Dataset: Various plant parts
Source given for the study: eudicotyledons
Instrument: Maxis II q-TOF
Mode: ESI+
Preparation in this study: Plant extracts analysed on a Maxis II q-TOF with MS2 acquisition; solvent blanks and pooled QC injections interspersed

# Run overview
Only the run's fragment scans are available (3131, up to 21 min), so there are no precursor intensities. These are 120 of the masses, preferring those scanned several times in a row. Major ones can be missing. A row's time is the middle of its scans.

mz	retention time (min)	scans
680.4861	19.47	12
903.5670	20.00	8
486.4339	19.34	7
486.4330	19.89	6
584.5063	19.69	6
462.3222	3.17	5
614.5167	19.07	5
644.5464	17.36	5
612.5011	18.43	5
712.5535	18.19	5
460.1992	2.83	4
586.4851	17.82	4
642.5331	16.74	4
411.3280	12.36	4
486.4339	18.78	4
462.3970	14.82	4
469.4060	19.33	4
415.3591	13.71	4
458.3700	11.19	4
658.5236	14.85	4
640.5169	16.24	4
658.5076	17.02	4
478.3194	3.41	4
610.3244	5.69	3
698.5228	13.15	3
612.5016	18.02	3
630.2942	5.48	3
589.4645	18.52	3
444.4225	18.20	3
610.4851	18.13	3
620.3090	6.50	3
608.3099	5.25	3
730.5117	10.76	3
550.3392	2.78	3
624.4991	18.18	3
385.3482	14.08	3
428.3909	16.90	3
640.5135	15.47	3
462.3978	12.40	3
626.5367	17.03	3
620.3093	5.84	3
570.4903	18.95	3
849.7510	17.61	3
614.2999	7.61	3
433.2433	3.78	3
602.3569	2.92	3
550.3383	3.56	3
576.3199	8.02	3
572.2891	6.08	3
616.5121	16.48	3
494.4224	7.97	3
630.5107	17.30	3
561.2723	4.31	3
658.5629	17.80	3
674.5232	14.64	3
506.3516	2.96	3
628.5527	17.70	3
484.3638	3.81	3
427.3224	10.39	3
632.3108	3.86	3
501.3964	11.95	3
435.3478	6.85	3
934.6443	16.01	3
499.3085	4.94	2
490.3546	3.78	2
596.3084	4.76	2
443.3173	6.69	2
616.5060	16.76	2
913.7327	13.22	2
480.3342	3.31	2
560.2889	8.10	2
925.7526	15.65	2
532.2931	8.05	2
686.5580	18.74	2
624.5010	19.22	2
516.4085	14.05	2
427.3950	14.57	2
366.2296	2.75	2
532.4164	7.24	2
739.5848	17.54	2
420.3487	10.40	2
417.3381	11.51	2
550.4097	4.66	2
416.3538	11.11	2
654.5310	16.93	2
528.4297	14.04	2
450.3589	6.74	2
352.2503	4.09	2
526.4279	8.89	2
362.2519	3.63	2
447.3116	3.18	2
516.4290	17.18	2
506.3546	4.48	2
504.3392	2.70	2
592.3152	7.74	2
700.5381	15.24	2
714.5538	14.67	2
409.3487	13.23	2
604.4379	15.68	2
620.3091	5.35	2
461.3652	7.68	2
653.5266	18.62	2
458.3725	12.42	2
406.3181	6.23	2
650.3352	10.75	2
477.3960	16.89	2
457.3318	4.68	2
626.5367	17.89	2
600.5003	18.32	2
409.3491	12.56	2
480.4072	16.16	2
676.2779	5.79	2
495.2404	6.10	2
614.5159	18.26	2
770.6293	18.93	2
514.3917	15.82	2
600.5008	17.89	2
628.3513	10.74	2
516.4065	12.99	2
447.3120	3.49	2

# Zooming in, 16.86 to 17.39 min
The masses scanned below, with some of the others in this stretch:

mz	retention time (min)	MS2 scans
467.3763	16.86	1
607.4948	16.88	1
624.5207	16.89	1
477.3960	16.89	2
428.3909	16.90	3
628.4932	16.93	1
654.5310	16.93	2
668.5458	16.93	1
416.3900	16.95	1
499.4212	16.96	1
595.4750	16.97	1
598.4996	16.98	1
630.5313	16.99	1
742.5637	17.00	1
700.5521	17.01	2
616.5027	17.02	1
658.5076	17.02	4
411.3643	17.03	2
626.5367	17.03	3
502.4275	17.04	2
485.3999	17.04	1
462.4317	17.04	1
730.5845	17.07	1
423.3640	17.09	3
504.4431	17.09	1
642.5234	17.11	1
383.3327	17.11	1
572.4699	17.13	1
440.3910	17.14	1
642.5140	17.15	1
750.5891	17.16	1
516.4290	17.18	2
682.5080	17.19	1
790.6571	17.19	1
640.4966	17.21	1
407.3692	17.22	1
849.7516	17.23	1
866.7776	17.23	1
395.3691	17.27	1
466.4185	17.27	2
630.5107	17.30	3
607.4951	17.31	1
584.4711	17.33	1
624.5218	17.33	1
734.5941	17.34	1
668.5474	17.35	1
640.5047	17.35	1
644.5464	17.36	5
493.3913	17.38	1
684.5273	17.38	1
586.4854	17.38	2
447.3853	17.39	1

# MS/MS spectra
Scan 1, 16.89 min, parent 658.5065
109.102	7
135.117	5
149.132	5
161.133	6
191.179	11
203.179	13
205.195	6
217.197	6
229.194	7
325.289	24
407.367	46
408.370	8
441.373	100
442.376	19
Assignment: Ion C40H68NO6+, likely [M+NH4]+ of C40H64O6; structure open.
Annotated peaks:
441.373: C30H49O2+
407.367: C30H47+
325.289: C24H37+
229.194: C17H25+
205.195: C15H25+
109.102: C8H13+

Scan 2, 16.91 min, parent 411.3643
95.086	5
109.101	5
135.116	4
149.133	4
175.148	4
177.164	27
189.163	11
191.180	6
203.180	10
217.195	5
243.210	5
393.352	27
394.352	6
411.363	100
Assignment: Ion formula C29H47O+; adduct and structure open.
Annotated peaks:
411.363: C29H47O+ (precursor)
393.352: C29H45+
243.210: C18H27+
217.195: C16H25+
177.164: C13H21+
109.101: C8H13+
95.086: C7H11+

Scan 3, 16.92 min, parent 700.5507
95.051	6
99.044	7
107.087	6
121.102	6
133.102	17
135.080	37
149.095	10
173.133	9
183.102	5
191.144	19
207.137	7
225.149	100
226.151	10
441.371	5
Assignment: Best ion formula, uncertain: C43H74NO6+.
Annotated peaks:
441.371: C30H49O2+
225.149: C13H21O3+
207.137: C13H19O2+
191.144: C13H19O+
183.102: C10H15O3+
173.133: C13H17+
149.095: C10H13O+
135.080: C9H11O+
99.044: C5H7O2+

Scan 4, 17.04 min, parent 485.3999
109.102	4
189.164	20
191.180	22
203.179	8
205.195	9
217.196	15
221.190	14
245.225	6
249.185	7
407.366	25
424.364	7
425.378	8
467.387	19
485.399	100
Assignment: Ion C32H53O3+, likely [M+H]+ of C32H52O3; structure open.
Annotated peaks:
485.399: C32H53O3+ (precursor)
467.387: C32H51O2+
425.378: C30H49O+
407.366: C30H47+
249.185: C16H25O2+
245.225: C18H29+
221.190: C15H25O+
217.196: C16H25+
205.195: C15H25+
109.102: C8H13+

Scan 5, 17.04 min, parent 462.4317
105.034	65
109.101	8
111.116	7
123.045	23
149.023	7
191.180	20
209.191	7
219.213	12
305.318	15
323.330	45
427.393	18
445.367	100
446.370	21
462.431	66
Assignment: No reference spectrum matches. No confident formula. Mass differences fit H2O + NH3 to 427.393. By mass alone: 123.045 C7H7O2+, 109.101 C8H13+.

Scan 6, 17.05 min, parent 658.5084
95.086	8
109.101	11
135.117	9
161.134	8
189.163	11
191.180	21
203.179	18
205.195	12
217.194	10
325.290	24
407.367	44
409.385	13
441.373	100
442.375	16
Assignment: Ion C40H68NO6+, likely [M+NH4]+ of C40H64O6; structure open.
Annotated peaks:
441.373: C30H49O2+
407.367: C30H47+
325.290: C24H37+
205.195: C15H25+
109.101: C8H13+
95.086: C7H11+

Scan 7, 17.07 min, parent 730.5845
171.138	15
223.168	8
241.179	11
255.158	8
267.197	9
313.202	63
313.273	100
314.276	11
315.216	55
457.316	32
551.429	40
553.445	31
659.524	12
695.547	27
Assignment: Ion C41H80NO9+, likely [M+NH4]+ of C41H76O9; structure open.
Annotated peaks:
695.547: C41H75O8+
659.524: C41H71O6+
553.445: C33H61O6+
457.316: C25H45O7+
315.216: C17H31O5+
313.273: C19H37O3+
313.202: C17H29O5+
255.158: C14H23O4+
241.179: C14H25O3+
223.168: C14H23O2+
171.138: C10H19O2+

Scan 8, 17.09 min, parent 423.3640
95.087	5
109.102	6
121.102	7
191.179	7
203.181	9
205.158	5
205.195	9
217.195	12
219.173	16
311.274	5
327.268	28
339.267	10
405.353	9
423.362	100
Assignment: Best ion formula, uncertain: C30H47O+.
Annotated peaks:
423.362: C30H47O+ (precursor)
405.353: C30H45+
339.267: C24H35O+
327.268: C23H35O+
311.274: C23H35+
219.173: C15H23O+
217.195: C16H25+
205.195: C15H25+
205.158: C14H21O+
109.102: C8H13+

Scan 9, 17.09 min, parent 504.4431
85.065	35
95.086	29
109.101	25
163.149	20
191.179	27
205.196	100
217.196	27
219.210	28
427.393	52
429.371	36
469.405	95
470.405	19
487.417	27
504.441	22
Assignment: Ion C32H58NO3+, likely [M+NH4]+ of C32H54O3; structure open.
Annotated peaks:
504.441: C32H58NO3+ (precursor)
487.417: C32H55O3+
469.405: C32H53O2+
429.371: C29H49O2+
427.393: C30H51O+
219.210: C16H27+
217.196: C16H25+
205.196: C15H25+
109.101: C8H13+
95.086: C7H11+
85.065: C5H9O+

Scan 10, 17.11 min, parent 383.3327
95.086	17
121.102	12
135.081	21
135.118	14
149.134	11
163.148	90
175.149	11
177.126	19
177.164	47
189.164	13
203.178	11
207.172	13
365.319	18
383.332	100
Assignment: Ion formula C27H43O+; adduct and structure open.
Annotated peaks:
383.332: C27H43O+ (precursor)
365.319: C27H41+
177.164: C13H21+
135.081: C9H11O+
95.086: C7H11+

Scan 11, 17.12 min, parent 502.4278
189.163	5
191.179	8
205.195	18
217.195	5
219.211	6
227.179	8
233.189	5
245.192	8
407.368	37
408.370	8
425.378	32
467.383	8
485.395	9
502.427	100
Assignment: Ion C32H56NO3+, likely [M+NH4]+ of C32H52O3; structure open.
Annotated peaks:
502.427: C32H56NO3+ (precursor)
425.378: C30H49O+
407.368: C30H47+
233.189: C16H25O+
227.179: C17H23+
219.211: C16H27+
217.195: C16H25+
205.195: C15H25+

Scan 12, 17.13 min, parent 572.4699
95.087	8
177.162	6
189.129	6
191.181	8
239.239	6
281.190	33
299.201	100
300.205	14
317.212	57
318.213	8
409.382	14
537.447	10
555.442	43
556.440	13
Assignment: Ion formula C36H62NO4+; adduct and structure open.
Annotated peaks:
555.442: C36H59O4+
409.382: C30H49+
317.212: C20H29O3+
299.201: C20H27O2+
281.190: C20H25O+

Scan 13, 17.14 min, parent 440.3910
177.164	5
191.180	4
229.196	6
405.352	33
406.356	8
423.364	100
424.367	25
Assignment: Ion formula C30H50NO+; adduct and structure open.
Annotated peaks:
423.364: C30H47O+
405.352: C30H45+
229.196: C17H25+
177.164: C13H21+

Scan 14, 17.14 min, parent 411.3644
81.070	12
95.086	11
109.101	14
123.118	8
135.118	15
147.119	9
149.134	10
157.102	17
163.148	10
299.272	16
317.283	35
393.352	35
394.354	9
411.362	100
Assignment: Ion formula C29H47O+; adduct and structure open.
Annotated peaks:
411.362: C29H47O+ (precursor)
393.352: C29H45+
317.283: C22H37O+
299.272: C22H35+
109.101: C8H13+
95.086: C7H11+
81.070: C6H9+

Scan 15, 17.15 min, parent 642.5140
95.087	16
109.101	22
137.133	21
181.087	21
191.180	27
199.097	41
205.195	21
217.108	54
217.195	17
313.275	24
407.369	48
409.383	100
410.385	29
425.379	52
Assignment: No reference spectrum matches. No confident formula. By mass alone: 137.133 C10H17+, 109.101 C8H13+.

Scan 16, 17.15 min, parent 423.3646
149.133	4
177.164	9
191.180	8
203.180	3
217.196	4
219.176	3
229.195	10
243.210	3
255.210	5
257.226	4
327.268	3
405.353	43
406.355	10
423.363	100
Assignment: Best ion formula, uncertain: C30H47O+.
Annotated peaks:
423.363: C30H47O+ (precursor)
405.353: C30H45+
327.268: C23H35O+
257.226: C19H29+
255.210: C19H27+
243.210: C18H27+
229.195: C17H25+
217.196: C16H25+
177.164: C13H21+

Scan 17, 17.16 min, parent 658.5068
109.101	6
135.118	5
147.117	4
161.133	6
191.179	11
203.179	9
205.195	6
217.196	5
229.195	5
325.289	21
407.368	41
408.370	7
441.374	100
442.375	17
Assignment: Ion C40H68NO6+, likely [M+NH4]+ of C40H64O6; structure open.
Annotated peaks:
441.374: C30H49O2+
407.368: C30H47+
325.289: C24H37+
229.195: C17H25+
205.195: C15H25+
109.101: C8H13+

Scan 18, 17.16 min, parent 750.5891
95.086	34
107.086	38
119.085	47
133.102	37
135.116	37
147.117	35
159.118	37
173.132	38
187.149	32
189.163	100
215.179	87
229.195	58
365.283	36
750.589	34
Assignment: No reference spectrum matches. No confident formula. By mass alone: 173.132 C13H17+, 147.117 C11H15+, 119.085 C9H11+, 107.086 C8H11+, 95.086 C7H11+.

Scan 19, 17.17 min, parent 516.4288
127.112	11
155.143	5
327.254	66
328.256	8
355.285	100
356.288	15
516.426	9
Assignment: Ion C29H58NO6+, likely [M+NH4]+ of C29H54O6; structure open. Likely class: Glycerolipids.
Annotated peaks:
516.426: C29H58NO6+ (precursor)
355.285: C21H39O4+
327.254: C19H35O4+
155.143: C10H19O+
127.112: C8H15O+

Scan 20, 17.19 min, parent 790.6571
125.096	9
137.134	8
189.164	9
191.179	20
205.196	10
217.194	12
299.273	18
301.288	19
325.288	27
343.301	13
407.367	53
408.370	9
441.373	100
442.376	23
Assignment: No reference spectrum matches. No confident formula.

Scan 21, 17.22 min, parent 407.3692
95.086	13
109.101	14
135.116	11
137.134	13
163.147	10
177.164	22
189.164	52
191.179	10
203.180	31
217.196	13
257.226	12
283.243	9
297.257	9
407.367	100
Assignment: Ion formula C30H47+; adduct and structure open. Possibly formed in the source.
Annotated peaks:
407.367: C30H47+ (precursor)
297.257: C22H33+
283.243: C21H31+
257.226: C19H29+
217.196: C16H25+
177.164: C13H21+
109.101: C8H13+
95.086: C7H11+

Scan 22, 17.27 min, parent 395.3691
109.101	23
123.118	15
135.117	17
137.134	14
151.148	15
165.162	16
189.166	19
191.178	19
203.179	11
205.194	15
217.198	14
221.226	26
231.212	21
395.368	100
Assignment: Ion formula C29H47+; adduct and structure open.

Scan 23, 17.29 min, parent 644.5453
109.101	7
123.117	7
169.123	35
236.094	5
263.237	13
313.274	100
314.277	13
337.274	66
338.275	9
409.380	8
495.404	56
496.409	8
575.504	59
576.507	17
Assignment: Best ion formula, uncertain: C37H74NO7+.
Annotated peaks:
337.274: C21H37O3+
313.274: C19H37O3+
263.237: C18H31O+
169.123: C10H17O2+
109.101: C8H13+

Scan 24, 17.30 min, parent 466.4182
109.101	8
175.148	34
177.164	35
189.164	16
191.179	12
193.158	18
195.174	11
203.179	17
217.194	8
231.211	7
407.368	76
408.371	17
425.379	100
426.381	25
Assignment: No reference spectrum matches. Tentative formulas, best first: C31H52N3+, score 0.22. By mass alone: 109.101 C8H13+.

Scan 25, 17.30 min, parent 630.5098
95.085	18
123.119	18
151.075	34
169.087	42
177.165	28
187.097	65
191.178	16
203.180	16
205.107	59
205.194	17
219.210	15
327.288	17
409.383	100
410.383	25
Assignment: Ion C39H68NO5+, likely [M+NH4]+ of C39H64O5; structure open.
Annotated peaks:
409.383: C30H49+
327.288: C20H39O3+
219.210: C16H27+
205.194: C15H25+
205.107: C9H17O5+
187.097: C9H15O4+
169.087: C9H13O3+
151.075: C9H11O2+
95.085: C7H11+

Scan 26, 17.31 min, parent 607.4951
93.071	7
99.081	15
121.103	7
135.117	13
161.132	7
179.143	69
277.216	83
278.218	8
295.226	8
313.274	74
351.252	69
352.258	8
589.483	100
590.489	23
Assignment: Best ion formula, uncertain: C37H67O6+.
Annotated peaks:
589.483: C37H65O5+
351.252: C21H35O4+
313.274: C19H37O3+
295.226: C18H31O3+
277.216: C18H29O2+
179.143: C12H19O+
99.081: C6H11O+

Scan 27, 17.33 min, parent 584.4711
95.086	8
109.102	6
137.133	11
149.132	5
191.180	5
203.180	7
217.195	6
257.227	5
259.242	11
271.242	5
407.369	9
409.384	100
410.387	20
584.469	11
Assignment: Ion C37H62NO4+, likely [M+NH4]+ of C37H58O4; structure open. Likely class: Prenol lipids.
Annotated peaks:
584.469: C37H62NO4+ (precursor)
409.384: C30H49+
407.369: C30H47+
271.242: C20H31+
259.242: C19H31+
257.227: C19H29+
217.195: C16H25+
137.133: C10H17+
109.102: C8H13+
95.086: C7H11+

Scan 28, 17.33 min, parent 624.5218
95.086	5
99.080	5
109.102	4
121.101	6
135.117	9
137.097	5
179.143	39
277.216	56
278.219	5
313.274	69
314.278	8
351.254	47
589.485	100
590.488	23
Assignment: Ion C37H70NO6+, likely [M+NH4]+ of C37H66O6; structure open. Likely class: Glycerolipids.
Annotated peaks:
589.485: C37H65O5+
351.254: C21H35O4+
313.274: C19H37O3+
277.216: C18H29O2+
179.143: C12H19O+
137.097: C9H13O+
109.102: C8H13+
99.080: C6H11O+
95.086: C7H11+

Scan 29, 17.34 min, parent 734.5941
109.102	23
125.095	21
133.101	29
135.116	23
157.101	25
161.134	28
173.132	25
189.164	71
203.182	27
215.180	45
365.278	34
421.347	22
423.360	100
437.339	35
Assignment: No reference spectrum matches. No confident formula. By mass alone: 173.132 C13H17+, 157.101 C12H13+, 109.102 C8H13+.

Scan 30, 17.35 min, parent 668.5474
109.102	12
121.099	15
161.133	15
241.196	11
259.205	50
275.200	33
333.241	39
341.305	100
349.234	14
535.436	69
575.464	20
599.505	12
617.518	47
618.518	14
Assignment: Best ion formula, uncertain: C39H74NO7+.
Annotated peaks:
575.464: C36H63O5+
535.436: C33H59O5+
341.305: C21H41O3+
333.241: C21H33O3+
275.200: C18H27O2+
259.205: C18H27O+
241.196: C18H25+
109.102: C8H13+

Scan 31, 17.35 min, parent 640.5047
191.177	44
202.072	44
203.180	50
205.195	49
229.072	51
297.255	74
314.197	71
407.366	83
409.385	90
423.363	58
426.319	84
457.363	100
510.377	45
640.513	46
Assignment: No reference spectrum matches. No confident formula.

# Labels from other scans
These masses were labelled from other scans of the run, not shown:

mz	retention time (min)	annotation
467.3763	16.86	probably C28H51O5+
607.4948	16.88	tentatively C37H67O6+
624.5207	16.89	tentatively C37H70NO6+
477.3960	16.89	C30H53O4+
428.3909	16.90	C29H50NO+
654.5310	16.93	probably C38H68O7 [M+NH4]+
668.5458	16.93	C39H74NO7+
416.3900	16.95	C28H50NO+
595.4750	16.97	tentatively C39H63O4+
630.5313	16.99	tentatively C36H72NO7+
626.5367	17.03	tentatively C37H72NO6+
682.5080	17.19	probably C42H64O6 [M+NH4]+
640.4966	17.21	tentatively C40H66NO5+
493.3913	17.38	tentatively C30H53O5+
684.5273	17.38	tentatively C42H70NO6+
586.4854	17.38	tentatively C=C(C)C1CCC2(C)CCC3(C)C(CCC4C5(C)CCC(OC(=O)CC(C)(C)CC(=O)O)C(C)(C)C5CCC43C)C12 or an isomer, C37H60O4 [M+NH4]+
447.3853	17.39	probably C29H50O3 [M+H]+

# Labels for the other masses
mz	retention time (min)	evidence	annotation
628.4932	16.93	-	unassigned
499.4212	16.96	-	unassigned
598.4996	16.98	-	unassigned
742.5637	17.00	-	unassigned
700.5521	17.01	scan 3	tentatively C43H74NO6+
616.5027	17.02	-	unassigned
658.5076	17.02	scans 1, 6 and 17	probably C40H64O6 [M+NH4]+
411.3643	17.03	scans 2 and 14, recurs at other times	C29H47O+ (perhaps background, or a peak's tail)
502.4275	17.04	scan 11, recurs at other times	probably C32H52O3 [M+NH4]+ (perhaps background, or a peak's tail)
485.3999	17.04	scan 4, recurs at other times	probably C32H52O3 [M+H]+ (perhaps background, or a peak's tail)
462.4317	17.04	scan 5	unassigned
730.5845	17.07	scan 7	probably C41H76O9 [M+NH4]+
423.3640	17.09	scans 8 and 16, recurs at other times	tentatively C30H47O+ (perhaps background, or a peak's tail)
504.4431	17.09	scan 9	probably C32H54O3 [M+NH4]+
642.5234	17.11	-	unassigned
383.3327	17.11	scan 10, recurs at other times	C27H43O+ (perhaps background, or a peak's tail)
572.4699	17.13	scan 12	C36H62NO4+
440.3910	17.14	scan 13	C30H50NO+
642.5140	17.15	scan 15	unassigned
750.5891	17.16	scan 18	unassigned
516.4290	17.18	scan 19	probably C29H54O6 [M+NH4]+
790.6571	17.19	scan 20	unassigned
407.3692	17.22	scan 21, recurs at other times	C30H47+ (perhaps background, or a peak's tail)
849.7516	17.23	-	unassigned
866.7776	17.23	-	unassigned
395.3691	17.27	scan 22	probably C29H47+
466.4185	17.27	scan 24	unassigned
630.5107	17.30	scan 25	probably C39H64O5 [M+NH4]+
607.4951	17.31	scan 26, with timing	probably [M+H]+ of the molecule that gives 624.5218 (C37H66O6)
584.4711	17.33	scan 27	probably C37H58O4 [M+NH4]+
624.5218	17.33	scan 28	probably C37H66O6 [M+NH4]+
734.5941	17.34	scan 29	unassigned
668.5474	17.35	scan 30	tentatively C39H74NO7+
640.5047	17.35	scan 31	unassigned
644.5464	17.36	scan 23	tentatively C37H74NO7+

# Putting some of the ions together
- At 17.33 min, 2 masses probably come from one molecule, C37H66O6: 624.5218 [M+NH4]+ and 607.4951 [M+H]+.